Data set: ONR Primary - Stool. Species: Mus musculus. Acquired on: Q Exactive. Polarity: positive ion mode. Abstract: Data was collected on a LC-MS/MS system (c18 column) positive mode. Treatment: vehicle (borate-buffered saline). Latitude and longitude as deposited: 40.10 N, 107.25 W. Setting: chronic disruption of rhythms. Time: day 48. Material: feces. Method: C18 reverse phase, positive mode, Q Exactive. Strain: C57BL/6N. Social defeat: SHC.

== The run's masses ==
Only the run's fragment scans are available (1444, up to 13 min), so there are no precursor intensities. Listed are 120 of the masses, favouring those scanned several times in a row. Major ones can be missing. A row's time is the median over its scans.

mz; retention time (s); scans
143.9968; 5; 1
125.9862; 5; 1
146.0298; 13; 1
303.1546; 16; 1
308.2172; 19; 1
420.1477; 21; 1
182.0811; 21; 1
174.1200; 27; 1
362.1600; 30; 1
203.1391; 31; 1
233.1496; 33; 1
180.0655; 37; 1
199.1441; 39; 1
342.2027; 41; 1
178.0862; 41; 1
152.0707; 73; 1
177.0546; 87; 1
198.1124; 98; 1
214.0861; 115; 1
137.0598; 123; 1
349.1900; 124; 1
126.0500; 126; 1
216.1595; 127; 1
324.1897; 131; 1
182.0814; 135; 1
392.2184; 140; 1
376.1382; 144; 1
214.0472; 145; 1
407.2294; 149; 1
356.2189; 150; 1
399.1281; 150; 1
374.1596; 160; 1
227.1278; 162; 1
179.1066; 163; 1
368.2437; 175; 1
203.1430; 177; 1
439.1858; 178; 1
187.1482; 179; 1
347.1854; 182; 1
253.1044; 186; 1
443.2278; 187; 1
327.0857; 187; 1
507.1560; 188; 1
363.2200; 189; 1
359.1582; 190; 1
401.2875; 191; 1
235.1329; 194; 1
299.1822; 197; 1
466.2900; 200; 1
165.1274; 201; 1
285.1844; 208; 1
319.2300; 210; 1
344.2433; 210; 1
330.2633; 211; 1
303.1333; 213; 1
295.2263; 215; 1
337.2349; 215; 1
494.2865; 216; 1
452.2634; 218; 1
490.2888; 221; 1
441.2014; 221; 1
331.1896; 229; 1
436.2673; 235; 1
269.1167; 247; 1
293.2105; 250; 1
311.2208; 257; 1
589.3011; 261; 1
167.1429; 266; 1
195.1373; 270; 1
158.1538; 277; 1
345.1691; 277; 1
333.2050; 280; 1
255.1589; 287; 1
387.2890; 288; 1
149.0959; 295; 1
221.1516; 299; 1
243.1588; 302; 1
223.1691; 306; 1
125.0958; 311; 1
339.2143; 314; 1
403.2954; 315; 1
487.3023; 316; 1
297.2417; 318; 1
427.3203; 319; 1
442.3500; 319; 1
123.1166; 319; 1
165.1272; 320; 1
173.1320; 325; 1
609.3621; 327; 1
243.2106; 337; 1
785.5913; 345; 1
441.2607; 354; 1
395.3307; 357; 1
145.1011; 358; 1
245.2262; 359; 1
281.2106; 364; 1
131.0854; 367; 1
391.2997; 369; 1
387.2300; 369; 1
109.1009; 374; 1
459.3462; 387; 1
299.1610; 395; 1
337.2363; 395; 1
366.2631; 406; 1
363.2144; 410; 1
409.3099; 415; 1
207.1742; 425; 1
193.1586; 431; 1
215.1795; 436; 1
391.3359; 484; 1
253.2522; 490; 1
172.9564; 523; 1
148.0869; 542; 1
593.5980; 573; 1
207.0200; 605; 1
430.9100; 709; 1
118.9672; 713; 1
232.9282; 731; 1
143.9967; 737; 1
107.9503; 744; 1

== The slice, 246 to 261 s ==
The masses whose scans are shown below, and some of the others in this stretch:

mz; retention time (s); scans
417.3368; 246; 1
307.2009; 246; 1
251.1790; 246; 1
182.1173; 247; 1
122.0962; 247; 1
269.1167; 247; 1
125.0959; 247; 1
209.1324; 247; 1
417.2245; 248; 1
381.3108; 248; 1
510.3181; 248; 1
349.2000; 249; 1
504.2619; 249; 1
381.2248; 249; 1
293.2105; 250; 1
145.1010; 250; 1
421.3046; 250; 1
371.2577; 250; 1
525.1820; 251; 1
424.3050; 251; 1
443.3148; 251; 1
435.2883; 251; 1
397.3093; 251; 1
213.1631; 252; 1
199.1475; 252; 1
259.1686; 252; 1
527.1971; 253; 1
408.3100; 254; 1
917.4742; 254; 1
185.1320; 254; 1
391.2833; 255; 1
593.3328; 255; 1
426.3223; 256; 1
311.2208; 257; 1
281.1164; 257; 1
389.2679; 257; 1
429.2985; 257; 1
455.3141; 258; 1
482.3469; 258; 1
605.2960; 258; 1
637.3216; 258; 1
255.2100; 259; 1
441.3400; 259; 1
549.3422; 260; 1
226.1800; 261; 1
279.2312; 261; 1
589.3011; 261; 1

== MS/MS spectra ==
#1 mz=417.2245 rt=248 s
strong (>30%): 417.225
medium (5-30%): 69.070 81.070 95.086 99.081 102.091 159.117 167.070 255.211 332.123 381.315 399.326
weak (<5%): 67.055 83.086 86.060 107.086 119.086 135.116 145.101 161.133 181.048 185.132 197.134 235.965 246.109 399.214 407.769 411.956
Ion formula probably C22H34NaO6+.
Peak assignments: 67.055: C5H7+; 69.070: C5H9+; 81.070: C6H9+; 83.086: C6H11+; 95.086: C7H11+; 99.081: C6H11O+; 107.086: C8H11+; 119.086: C9H11+; 135.116: C10H15+; 145.101: C11H13+; 159.117: C12H15+; 161.133: C12H17+; 167.070: C9H11O3+; 185.132: C14H17+; 255.211: C19H27+ (C3H7NaO6 lost); 332.123: C16H21NaO6+•; 399.214: C22H32NaO5+ (H2O lost); 417.225: C22H34NaO6+ precursor

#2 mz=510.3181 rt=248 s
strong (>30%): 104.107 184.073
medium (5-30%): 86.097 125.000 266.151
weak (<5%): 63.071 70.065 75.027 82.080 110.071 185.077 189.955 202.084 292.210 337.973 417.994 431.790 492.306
A weak lead: LPC 16:1;O, C24H48NO8P, [M+H]+.
Peak assignments: 86.097: C5H12N+; 104.107: C5H14NO+; 125.000: C2H6O4P+; 184.073: C5H15NO4P+; 266.151: C11H25NO4P+

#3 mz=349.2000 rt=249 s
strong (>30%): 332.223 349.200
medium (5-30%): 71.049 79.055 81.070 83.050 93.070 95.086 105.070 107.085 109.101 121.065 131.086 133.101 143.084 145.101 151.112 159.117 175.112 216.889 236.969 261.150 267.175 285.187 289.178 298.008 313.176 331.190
C20H29O5+; most likely C20H28O5 as [M+H]+. No structure assigned.
Peak assignments: 71.049: C4H7O+; 79.055: C6H7+; 81.070: C6H9+; 83.050: C5H7O+; 93.070: C7H9+; 95.086: C7H11+; 105.070: C8H9+; 107.085: C8H11+; 109.101: C8H13+; 121.065: C8H9O+; 131.086: C10H11+; 133.101: C10H13+; 145.101: C11H13+; 151.112: C10H15O+ (C10H14O4 lost); 159.117: C12H15+ (C8H14O5 lost); 175.112: C12H15O+ (C8H14O4 lost); 267.175: C19H23O+; 331.190: C20H27O4+ (H2O lost); 349.200: C20H29O5+ precursor

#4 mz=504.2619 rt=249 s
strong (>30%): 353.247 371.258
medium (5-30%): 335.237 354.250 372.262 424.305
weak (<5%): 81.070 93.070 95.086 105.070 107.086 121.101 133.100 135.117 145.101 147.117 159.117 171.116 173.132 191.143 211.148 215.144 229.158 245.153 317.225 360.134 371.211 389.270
C24H42NO8S+; most likely C24H38O8S as [M+NH4]+. No structure assigned.

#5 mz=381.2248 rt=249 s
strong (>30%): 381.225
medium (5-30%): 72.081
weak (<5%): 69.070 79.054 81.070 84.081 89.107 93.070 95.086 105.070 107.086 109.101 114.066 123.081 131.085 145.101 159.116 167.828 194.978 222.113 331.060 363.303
Low-mass fragments fit 145.101 C11H13+, 131.085 C10H11+, 114.066 C4H8N3O+, 109.101 C8H13+, 107.086 C8H11+, 105.070 C8H9+, 95.086 C7H11+, 93.070 C7H9+, 89.107 C4H13N2+, 84.081 C5H10N+, 81.070 C6H9+, 79.054 C6H7+, 72.081 C4H10N+, 69.070 C5H9+. Formula: undetermined. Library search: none.

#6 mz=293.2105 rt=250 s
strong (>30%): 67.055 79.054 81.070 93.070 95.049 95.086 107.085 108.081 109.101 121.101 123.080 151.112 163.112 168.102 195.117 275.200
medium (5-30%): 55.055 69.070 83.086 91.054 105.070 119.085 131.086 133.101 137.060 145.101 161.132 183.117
Precursor loses H2O to 275.200. Low-mass fragments fit 163.112 C11H15O+, 161.132 C12H17+, 151.112 C10H15O+, 145.101 C11H13+, 133.101 C10H13+, 131.086 C10H11+, 123.080 C8H11O+, 121.101 C9H13+, 119.085 C9H11+, 109.101 C8H13+, 107.085 C8H11+, 105.070 C8H9+, 95.086 C7H11+, 95.049 C6H7O+, 93.070 C7H9+, 91.054 C7H7+, 83.086 C6H11+, 81.070 C6H9+, 79.054 C6H7+, 69.070 C5H9+, 67.055 C5H7+, 55.055 C4H7+. Commonly read as 91.054 (benzyl or tropylium), though other structures fit. Formula: undetermined. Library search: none.

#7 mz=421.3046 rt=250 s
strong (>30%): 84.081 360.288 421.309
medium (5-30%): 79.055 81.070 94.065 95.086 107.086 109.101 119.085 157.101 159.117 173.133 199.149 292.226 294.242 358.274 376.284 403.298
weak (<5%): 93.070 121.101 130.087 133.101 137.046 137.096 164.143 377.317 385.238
Precursor loses CH3NO to 376.284. Low-mass fragments fit 173.133 C13H17+, 164.143 C11H18N+, 159.117 C12H15+, 157.101 C12H13+, 137.096 C9H13O+, 137.046 C5H5N4O+, 133.101 C10H13+, 130.087 C6H12NO2+, 121.101 C9H13+, 119.085 C9H11+, 109.101 C8H13+, 107.086 C8H11+, 95.086 C7H11+, 94.065 C6H8N+, 93.070 C7H9+, 84.081 C5H10N+, 81.070 C6H9+, 79.055 C6H7+. Commonly read as 84.081 (lysine or pipecolate immonium), though other structures fit. Formula: undetermined. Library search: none.

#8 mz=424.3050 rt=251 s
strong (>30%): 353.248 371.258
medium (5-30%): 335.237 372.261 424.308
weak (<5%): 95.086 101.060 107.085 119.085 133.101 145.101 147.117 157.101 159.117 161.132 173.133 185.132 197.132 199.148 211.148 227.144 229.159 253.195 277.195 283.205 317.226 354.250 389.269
[M+NH4]+ of C24H38O5; probably 3-Dehydrocholic acid, CC(CCC(=O)O)C1CCC2C3C(O)CC4CC(=O)CCC4(C)C3CC(O)C12C or a near isomer.
Chance of each structure for C24H38O5 [M+NH4]+: 3-Dehydrocholic acid, CC(CCC(=O)O)C1CCC2C3C(O)CC4CC(=O)CCC4(C)C3CC(O)C12C (39%); not listed (61%)
Peak assignments: 159.117: C12H15+; 173.133: C13H17+; 211.148: C16H19+; 335.237: C24H31O+; 353.248: C24H33O2+; 371.258: C24H35O3+ (2 H2O + NH3 lost); 424.308: C24H42NO5+ precursor

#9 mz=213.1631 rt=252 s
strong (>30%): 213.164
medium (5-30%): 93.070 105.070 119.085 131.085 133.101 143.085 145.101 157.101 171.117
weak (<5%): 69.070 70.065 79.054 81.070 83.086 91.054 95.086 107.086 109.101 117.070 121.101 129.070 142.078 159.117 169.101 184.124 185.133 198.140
Precursor loses C2H4 to 185.133, C3H6 to 171.117, C4H8 to 157.101, C5H8 to 145.101. Low-mass fragments fit 171.117 C13H15+, 169.101 C13H13+, 159.117 C12H15+, 157.101 C12H13+, 145.101 C11H13+, 143.085 C11H11+, 133.101 C10H13+, 131.085 C10H11+, 129.070 C10H9+, 121.101 C9H13+, 119.085 C9H11+, 117.070 C9H9+, 109.101 C8H13+, 107.086 C8H11+, 105.070 C8H9+, 95.086 C7H11+, 93.070 C7H9+, 91.054 C7H7+, 83.086 C6H11+, 81.070 C6H9+, 79.054 C6H7+, 69.070 C5H9+. Formula: undetermined. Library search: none.

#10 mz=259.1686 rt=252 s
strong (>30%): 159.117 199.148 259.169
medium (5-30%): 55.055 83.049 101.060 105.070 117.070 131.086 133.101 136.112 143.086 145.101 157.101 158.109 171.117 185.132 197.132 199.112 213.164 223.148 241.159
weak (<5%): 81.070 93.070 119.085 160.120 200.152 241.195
The ion is C17H23O2+.
Peak assignments: 55.055: C4H7+; 83.049: C5H7O+ (C12H16O lost); 101.060: C5H9O2+ (C12H14 lost); 105.070: C8H9+ (C9H14O2 lost); 117.070: C9H9+ (C8H14O2 lost); 119.085: C9H11+ (C8H12O2 lost); 131.086: C10H11+ (C7H12O2 lost); 133.101: C10H13+ (C7H10O2 lost); 143.086: C11H11+ (C6H12O2 lost); 145.101: C11H13+ (C6H10O2 lost); 157.101: C12H13+ (C5H10O2 lost); 158.109: C12H14+•; 159.117: C12H15+ (C5H8O2 lost); 171.117: C13H15+ (C4H8O2 lost); 185.132: C14H17+ (C3H6O2 lost); 197.132: C15H17+ (C2H6O2 lost); 199.112: C14H15O+ (C3H8O lost); 199.148: C15H19+ (C2H4O2 lost); 213.164: C16H21+ (CH2O2 lost); 223.148: C17H19+ (2 H2O lost); 241.159: C17H21O+ (H2O lost); 259.169: C17H23O2+ precursor

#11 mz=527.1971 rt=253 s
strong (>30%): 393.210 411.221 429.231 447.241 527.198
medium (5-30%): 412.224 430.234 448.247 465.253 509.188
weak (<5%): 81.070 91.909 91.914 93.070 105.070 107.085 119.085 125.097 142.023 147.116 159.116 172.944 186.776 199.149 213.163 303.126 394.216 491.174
Precursor loses H2O to 509.188, SO3 to 447.241. Formula: undetermined. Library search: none.

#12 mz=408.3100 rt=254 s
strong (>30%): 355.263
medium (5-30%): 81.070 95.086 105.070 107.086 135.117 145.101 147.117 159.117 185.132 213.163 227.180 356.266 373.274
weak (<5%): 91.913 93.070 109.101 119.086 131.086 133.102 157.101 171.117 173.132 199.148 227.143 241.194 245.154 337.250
The ion is C24H42NO4+. Likely class: Steroids and steroid derivatives.
Chance of each structure for C24H38O4 [M+NH4]+: Apocholic acid, CC(CCC(=O)O)C1CCC2=C3CCC4CC(O)CCC4(C)C3CC(O)C21C (37%); 7alpha-hydroxy-3-oxo-5beta-cholan-24-oate, CC(CCC(=O)O)C1CCC2C3C(O)CC4CC(=O)CCC4(C)C3CCC12C (7%); not listed (56%)
Peak assignments: 81.070: C6H9+; 93.070: C7H9+; 95.086: C7H11+; 105.070: C8H9+; 107.086: C8H11+; 109.101: C8H13+; 133.102: C10H13+; 135.117: C10H15+; 145.101: C11H13+; 147.117: C11H15+; 159.117: C12H15+; 173.132: C13H17+; 185.132: C14H17+; 213.163: C16H21+; 355.263: C24H35O2+ (2 H2O + NH3 lost); 373.274: C24H37O3+ (H2O + NH3 lost)

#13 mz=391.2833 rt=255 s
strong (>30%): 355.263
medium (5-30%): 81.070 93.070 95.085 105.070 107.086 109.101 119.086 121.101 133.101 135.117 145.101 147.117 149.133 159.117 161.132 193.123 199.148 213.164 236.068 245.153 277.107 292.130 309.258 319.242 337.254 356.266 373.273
The ion is C24H39O4+.
Peak assignments: 81.070: C6H9+; 93.070: C7H9+; 95.085: C7H11+; 105.070: C8H9+; 107.086: C8H11+; 109.101: C8H13+; 119.086: C9H11+; 121.101: C9H13+; 133.101: C10H13+; 135.117: C10H15+; 145.101: C11H13+; 147.117: C11H15+; 149.133: C11H17+; 159.117: C12H15+; 161.132: C12H17+; 193.123: C12H17O2+ (C12H22O2 lost); 199.148: C15H19+ (C9H20O4 lost); 213.164: C16H21+ (C8H18O4 lost); 245.153: C16H21O2+ (C8H18O2 lost); 309.258: C23H33+; 319.242: C24H31+; 337.254: C24H33O+ (3 H2O lost); 355.263: C24H35O2+ (2 H2O lost); 373.273: C24H37O3+ (H2O lost)

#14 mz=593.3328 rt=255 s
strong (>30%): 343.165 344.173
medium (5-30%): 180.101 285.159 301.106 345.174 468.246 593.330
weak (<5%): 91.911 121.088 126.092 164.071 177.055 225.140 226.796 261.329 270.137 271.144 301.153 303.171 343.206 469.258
C33H45N4O6+; most likely C33H44N4O6 as [M+H]+. No structure assigned. Likely class: Tetrapyrroles and derivatives.
Chance of each structure for C33H44N4O6 [M+H]+: CCC1=C(C)C(Cc2[nH]c(C=C3N=C(CC4NC(=O)C(C)C4CC)C(C)=C3CCC(=O)O)c(CCC(=O)O)c2C)NC1=O (in silico) (16%); not listed (84%)
Peak assignments: 180.101: C10H14NO2+; 285.159: C17H21N2O2+; 301.106: C17H17O5+; 343.165: C19H23N2O4+; 344.173: C19H24N2O4+•; 469.258: C28H37O6+ (C5H8N4 lost); 593.330: C33H45N4O6+ precursor

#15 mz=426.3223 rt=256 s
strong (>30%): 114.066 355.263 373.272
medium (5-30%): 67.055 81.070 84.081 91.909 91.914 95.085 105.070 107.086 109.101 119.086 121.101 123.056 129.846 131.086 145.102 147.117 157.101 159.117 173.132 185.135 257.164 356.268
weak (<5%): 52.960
cholic acid, CC(CCC(=O)O)C1CCC2C3C(O)CC4CC(O)CCC4(C)C3CC(O)C12C or a close isomer (C24H40O5, [M+NH4]+). Likely class: Steroids and steroid derivatives.
Chance of each structure for C24H40O5 [M+NH4]+: cholic acid, CC(CCC(=O)O)C1CCC2C3C(O)CC4CC(O)CCC4(C)C3CC(O)C12C (22%); CC(CCC(=O)O)C1C(O)CC2C3C(O)CC4CCCCC4(C)C3CC(O)C21C (6%); avicholic acid, CC(CCC(=O)O)C1C(O)CC2C3C(O)CC4CC(O)CCC4(C)C3CCC21C (5%); 1,3,12-Trihydroxycholan-24-oic acid, CC(CCC(=O)O)C1CCC2C3CCC4CC(O)CC(O)C4(C)C3CC(O)C12C (4%); 3alpha,12alpha,15alpha-Trihydroxy-5beta-cholan-24-oic Acid, CC(CCC(=O)O)C1CC(O)C2C3CCC4CC(O)CCC4(C)C3CC(O)C12C (3%); not listed (60%)
Peak assignments: 67.055: C5H7+; 81.070: C6H9+; 95.085: C7H11+; 105.070: C8H9+; 107.086: C8H11+; 109.101: C8H13+; 119.086: C9H11+; 121.101: C9H13+; 131.086: C10H11+; 145.102: C11H13+; 147.117: C11H15+; 157.101: C12H13+; 159.117: C12H15+; 173.132: C13H17+; 355.263: C24H35O2+

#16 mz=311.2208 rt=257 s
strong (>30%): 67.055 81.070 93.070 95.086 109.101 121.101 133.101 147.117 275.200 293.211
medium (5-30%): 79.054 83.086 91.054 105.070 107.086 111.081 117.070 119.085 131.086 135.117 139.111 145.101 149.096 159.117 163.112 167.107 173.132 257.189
The ion is C18H31O4+. Likely class: Fatty Acyls.
Peak assignments: 67.055: C5H7+; 79.054: C6H7+; 81.070: C6H9+; 83.086: C6H11+; 91.054: C7H7+; 93.070: C7H9+; 95.086: C7H11+; 105.070: C8H9+; 107.086: C8H11+; 109.101: C8H13+; 111.081: C7H11O+; 117.070: C9H9+; 119.085: C9H11+ (C9H20O4 lost); 121.101: C9H13+ (C9H18O4 lost); 131.086: C10H11+; 133.101: C10H13+ (C8H18O4 lost); 135.117: C10H15+ (C8H16O4 lost); 139.111: C9H15O+ (C9H16O3 lost); 145.101: C11H13+; 147.117: C11H15+ (C7H16O4 lost); 149.096: C10H13O+ (C8H18O3 lost); 159.117: C12H15+; 163.112: C11H15O+ (C7H16O3 lost); 167.107: C10H15O2+ (C8H16O2 lost); 257.189: C18H25O+ (3 H2O lost); 275.200: C18H27O2+ (2 H2O lost); 293.211: C18H29O3+ (H2O lost)

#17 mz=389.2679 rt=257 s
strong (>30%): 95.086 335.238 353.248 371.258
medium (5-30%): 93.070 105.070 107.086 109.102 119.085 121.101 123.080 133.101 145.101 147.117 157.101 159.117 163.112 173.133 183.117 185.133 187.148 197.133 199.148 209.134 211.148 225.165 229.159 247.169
C24H37O4+; most likely C24H40O6 as [M+H-2H2O]+. No structure assigned.
Chance of each structure: 3beta,7alpha,12alpha-Trihydroxychol-5-en-24-oic Acid, CC(CCC(=O)O)C1CCC2C3C(O)C=C4CC(O)CCC4(C)C3CC(O)C12C as [M+H-H2O]+ (11%); CC(CCC(=O)O)C1CCC2C3C(O)C(O)C4CC(O)CCC4(C)C3CC(O)C12C as [M+H-2H2O]+ (5%); CC(CCC(=O)O)C1CCC2C3C(=O)C(O)C4CC(O)CCC4(C)C3CCC12C as [M+H-H2O]+ (4%); not listed (80%)
Peak assignments: 93.070: C7H9+; 95.086: C7H11+; 105.070: C8H9+; 107.086: C8H11+; 109.102: C8H13+; 119.085: C9H11+; 121.101: C9H13+; 123.080: C8H11O+; 133.101: C10H13+; 145.101: C11H13+; 147.117: C11H15+; 157.101: C12H13+; 159.117: C12H15+; 163.112: C11H15O+; 173.133: C13H17+; 183.117: C14H15+; 185.133: C14H17+; 187.148: C14H19+; 197.133: C15H17+ (C9H20O4 lost); 199.148: C15H19+ (C9H18O4 lost); 211.148: C16H19+ (C8H18O4 lost); 225.165: C17H21+ (C7H16O4 lost); 229.159: C16H21O+ (C8H16O3 lost); 247.169: C16H23O2+ (C8H14O2 lost); 353.248: C24H33O2+ (2 H2O lost); 371.258: C24H35O3+ (H2O lost)

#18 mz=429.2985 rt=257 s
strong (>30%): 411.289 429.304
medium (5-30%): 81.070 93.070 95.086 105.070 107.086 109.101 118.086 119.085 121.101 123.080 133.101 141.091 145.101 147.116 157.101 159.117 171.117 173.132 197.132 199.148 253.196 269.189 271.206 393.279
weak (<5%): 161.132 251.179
Precursor loses H2O to 411.289, 2 H2O to 393.279. Low-mass fragments fit 173.132 C13H17+, 171.117 C13H15+, 161.132 C12H17+, 159.117 C12H15+, 157.101 C12H13+, 147.116 C11H15+, 145.101 C11H13+, 141.091 C8H13O2+, 133.101 C10H13+, 121.101 C9H13+, 119.085 C9H11+, 118.086 C5H12NO2+, 109.101 C8H13+, 107.086 C8H11+, 105.070 C8H9+, 95.086 C7H11+, 93.070 C7H9+, 81.070 C6H9+. Formula: undetermined. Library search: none.

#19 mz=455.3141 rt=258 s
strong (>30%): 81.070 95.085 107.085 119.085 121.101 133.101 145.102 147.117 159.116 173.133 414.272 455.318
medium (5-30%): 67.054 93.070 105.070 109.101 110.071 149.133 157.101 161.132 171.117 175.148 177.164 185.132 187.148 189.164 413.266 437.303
The ion is C29H43O4+.
Peak assignments: 67.054: C5H7+; 81.070: C6H9+; 93.070: C7H9+; 95.085: C7H11+; 105.070: C8H9+; 107.085: C8H11+; 109.101: C8H13+; 119.085: C9H11+; 121.101: C9H13+; 133.101: C10H13+; 145.102: C11H13+; 147.117: C11H15+; 149.133: C11H17+; 157.101: C12H13+; 159.116: C12H15+; 161.132: C12H17+; 171.117: C13H15+; 173.133: C13H17+; 175.148: C13H19+; 177.164: C13H21+; 185.132: C14H17+; 187.148: C14H19+; 189.164: C14H21+; 455.318: C29H43O4+ precursor

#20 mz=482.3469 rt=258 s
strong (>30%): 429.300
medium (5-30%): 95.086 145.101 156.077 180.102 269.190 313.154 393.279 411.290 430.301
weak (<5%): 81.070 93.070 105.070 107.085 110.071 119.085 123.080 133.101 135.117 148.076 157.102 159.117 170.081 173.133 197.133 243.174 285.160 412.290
C27H48NO6+; most likely C27H44O6 as [M+NH4]+. No structure assigned. Likely class: Steroids and steroid derivatives.
Chance of each structure for C27H44O6 [M+NH4]+: Ecdysone, CC(C(O)CCC(C)(C)O)C1CCC2(O)C3=CC(=O)C4CC(O)C(O)CC4(C)C3CCC12C (13%); CC(=CCCC(C)C1CCC2C3C(O)C(O)C4CC(O)CCC4(C)C3CC(O)C12C)C(=O)O (4%); CC(CCCC(C)C1CCC2C3C(CCC12C)C1(C)CCC(O)(O)CC1=CC3(O)O)C(=O)O (3%); not listed (80%)
Peak assignments: 95.086: C7H11+; 145.101: C11H13+; 180.102: C10H14NO2+; 393.279: C27H37O2+; 411.290: C27H39O3+; 429.300: C27H41O4+ (2 H2O + NH3 lost)

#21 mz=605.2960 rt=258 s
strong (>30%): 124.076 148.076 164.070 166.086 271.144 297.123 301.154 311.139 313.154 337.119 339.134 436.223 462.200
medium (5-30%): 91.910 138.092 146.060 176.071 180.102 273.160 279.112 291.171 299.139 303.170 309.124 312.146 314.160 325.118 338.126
C33H41N4O7+; most likely C33H40N4O7 as [M+H]+. No structure assigned. Likely class: Tetrapyrroles and derivatives.
Peak assignments: 124.076: C7H10NO+; 138.092: C8H12NO+; 146.060: C9H8NO+; 148.076: C9H10NO+; 164.070: C9H10NO2+; 166.086: C9H12NO2+; 176.071: C10H10NO2+; 180.102: C10H14NO2+; 271.144: C16H19N2O2+; 273.160: C16H21N2O2+; 279.112: C17H15N2O2+; 291.171: C16H23N2O3+; 297.123: C17H17N2O3+; 299.139: C17H19N2O3+; 301.154: C17H21N2O3+; 303.170: C17H23N2O3+; 309.124: C18H17N2O3+; 311.139: C18H19N2O3+; 313.154: C18H21N2O3+; 325.118: C18H17N2O4+; 337.119: C19H17N2O4+; 338.126: C19H18N2O4+•; 339.134: C19H19N2O4+; 436.223: C25H30N3O4+ (C8H11NO3 lost)

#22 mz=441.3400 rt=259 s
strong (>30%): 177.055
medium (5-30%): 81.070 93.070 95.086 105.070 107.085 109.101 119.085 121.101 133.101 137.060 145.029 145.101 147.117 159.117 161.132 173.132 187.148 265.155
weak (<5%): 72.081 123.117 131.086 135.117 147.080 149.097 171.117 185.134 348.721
Low-mass fragments fit 173.132 C13H17+, 161.132 C12H17+, 159.117 C12H15+, 147.117 C11H15+, 145.101 C11H13+, 133.101 C10H13+, 121.101 C9H13+, 119.085 C9H11+, 109.101 C8H13+, 107.085 C8H11+, 105.070 C8H9+, 95.086 C7H11+, 93.070 C7H9+, 81.070 C6H9+. Ranked ion formulas (unconfirmed): C26H49O3S+, score 0.17. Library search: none.

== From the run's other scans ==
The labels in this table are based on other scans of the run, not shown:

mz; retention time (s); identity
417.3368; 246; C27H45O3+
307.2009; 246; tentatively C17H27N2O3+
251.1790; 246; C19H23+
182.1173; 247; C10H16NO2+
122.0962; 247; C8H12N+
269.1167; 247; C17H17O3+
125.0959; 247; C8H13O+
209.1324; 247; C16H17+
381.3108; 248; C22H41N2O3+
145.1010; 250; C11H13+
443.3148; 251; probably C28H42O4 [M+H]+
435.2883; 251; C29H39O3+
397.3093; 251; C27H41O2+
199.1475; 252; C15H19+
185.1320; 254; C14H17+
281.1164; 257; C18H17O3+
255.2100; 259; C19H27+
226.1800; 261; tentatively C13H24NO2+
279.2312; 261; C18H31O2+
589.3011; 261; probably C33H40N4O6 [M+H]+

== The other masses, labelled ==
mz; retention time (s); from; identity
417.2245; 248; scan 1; tentatively C22H34NaO6+
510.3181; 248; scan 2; tentatively LPC 16:1;O, C24H48NO8P [M+H]+
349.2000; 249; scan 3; probably C20H28O5 [M+H]+
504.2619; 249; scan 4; probably C24H38O8S [M+NH4]+
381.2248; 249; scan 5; unassigned
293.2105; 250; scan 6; unassigned
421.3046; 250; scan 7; unassigned
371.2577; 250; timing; probably [M+H-2H2O]+ of the molecule that gives 424.3050 (likely 3-Dehydrocholic acid or an isomer)
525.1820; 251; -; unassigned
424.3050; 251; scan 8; likely 3-Dehydrocholic acid or an isomer, C24H38O5 [M+NH4]+
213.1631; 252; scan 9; unassigned
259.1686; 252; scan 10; C17H23O2+
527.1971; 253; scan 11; unassigned
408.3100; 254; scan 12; C24H42NO4+
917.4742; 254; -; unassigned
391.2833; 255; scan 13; C24H39O4+
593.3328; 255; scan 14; probably C33H44N4O6 [M+H]+
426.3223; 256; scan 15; cholic acid or an isomer, C24H40O5 [M+NH4]+
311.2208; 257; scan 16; C18H31O4+
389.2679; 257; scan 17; probably C24H40O6 [M+H-2H2O]+
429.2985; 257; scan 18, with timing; probably [M+H-2H2O]+ of the molecule that gives 482.3469 (C27H44O6)
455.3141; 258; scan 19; C29H43O4+
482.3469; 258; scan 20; probably C27H44O6 [M+NH4]+
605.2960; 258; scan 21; probably C33H40N4O7 [M+H]+
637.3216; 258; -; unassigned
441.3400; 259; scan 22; unassigned
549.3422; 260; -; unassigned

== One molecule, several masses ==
- At 251 s, 2 masses probably come from one molecule, likely 3-Dehydrocholic acid or an isomer (C24H38O5): 424.3050 [M+NH4]+ and 371.2577 [M+H-2H2O]+.
- At 258 s, 2 masses probably come from one molecule, C27H44O6: 482.3469 [M+NH4]+ and 429.2985 [M+H-2H2O]+.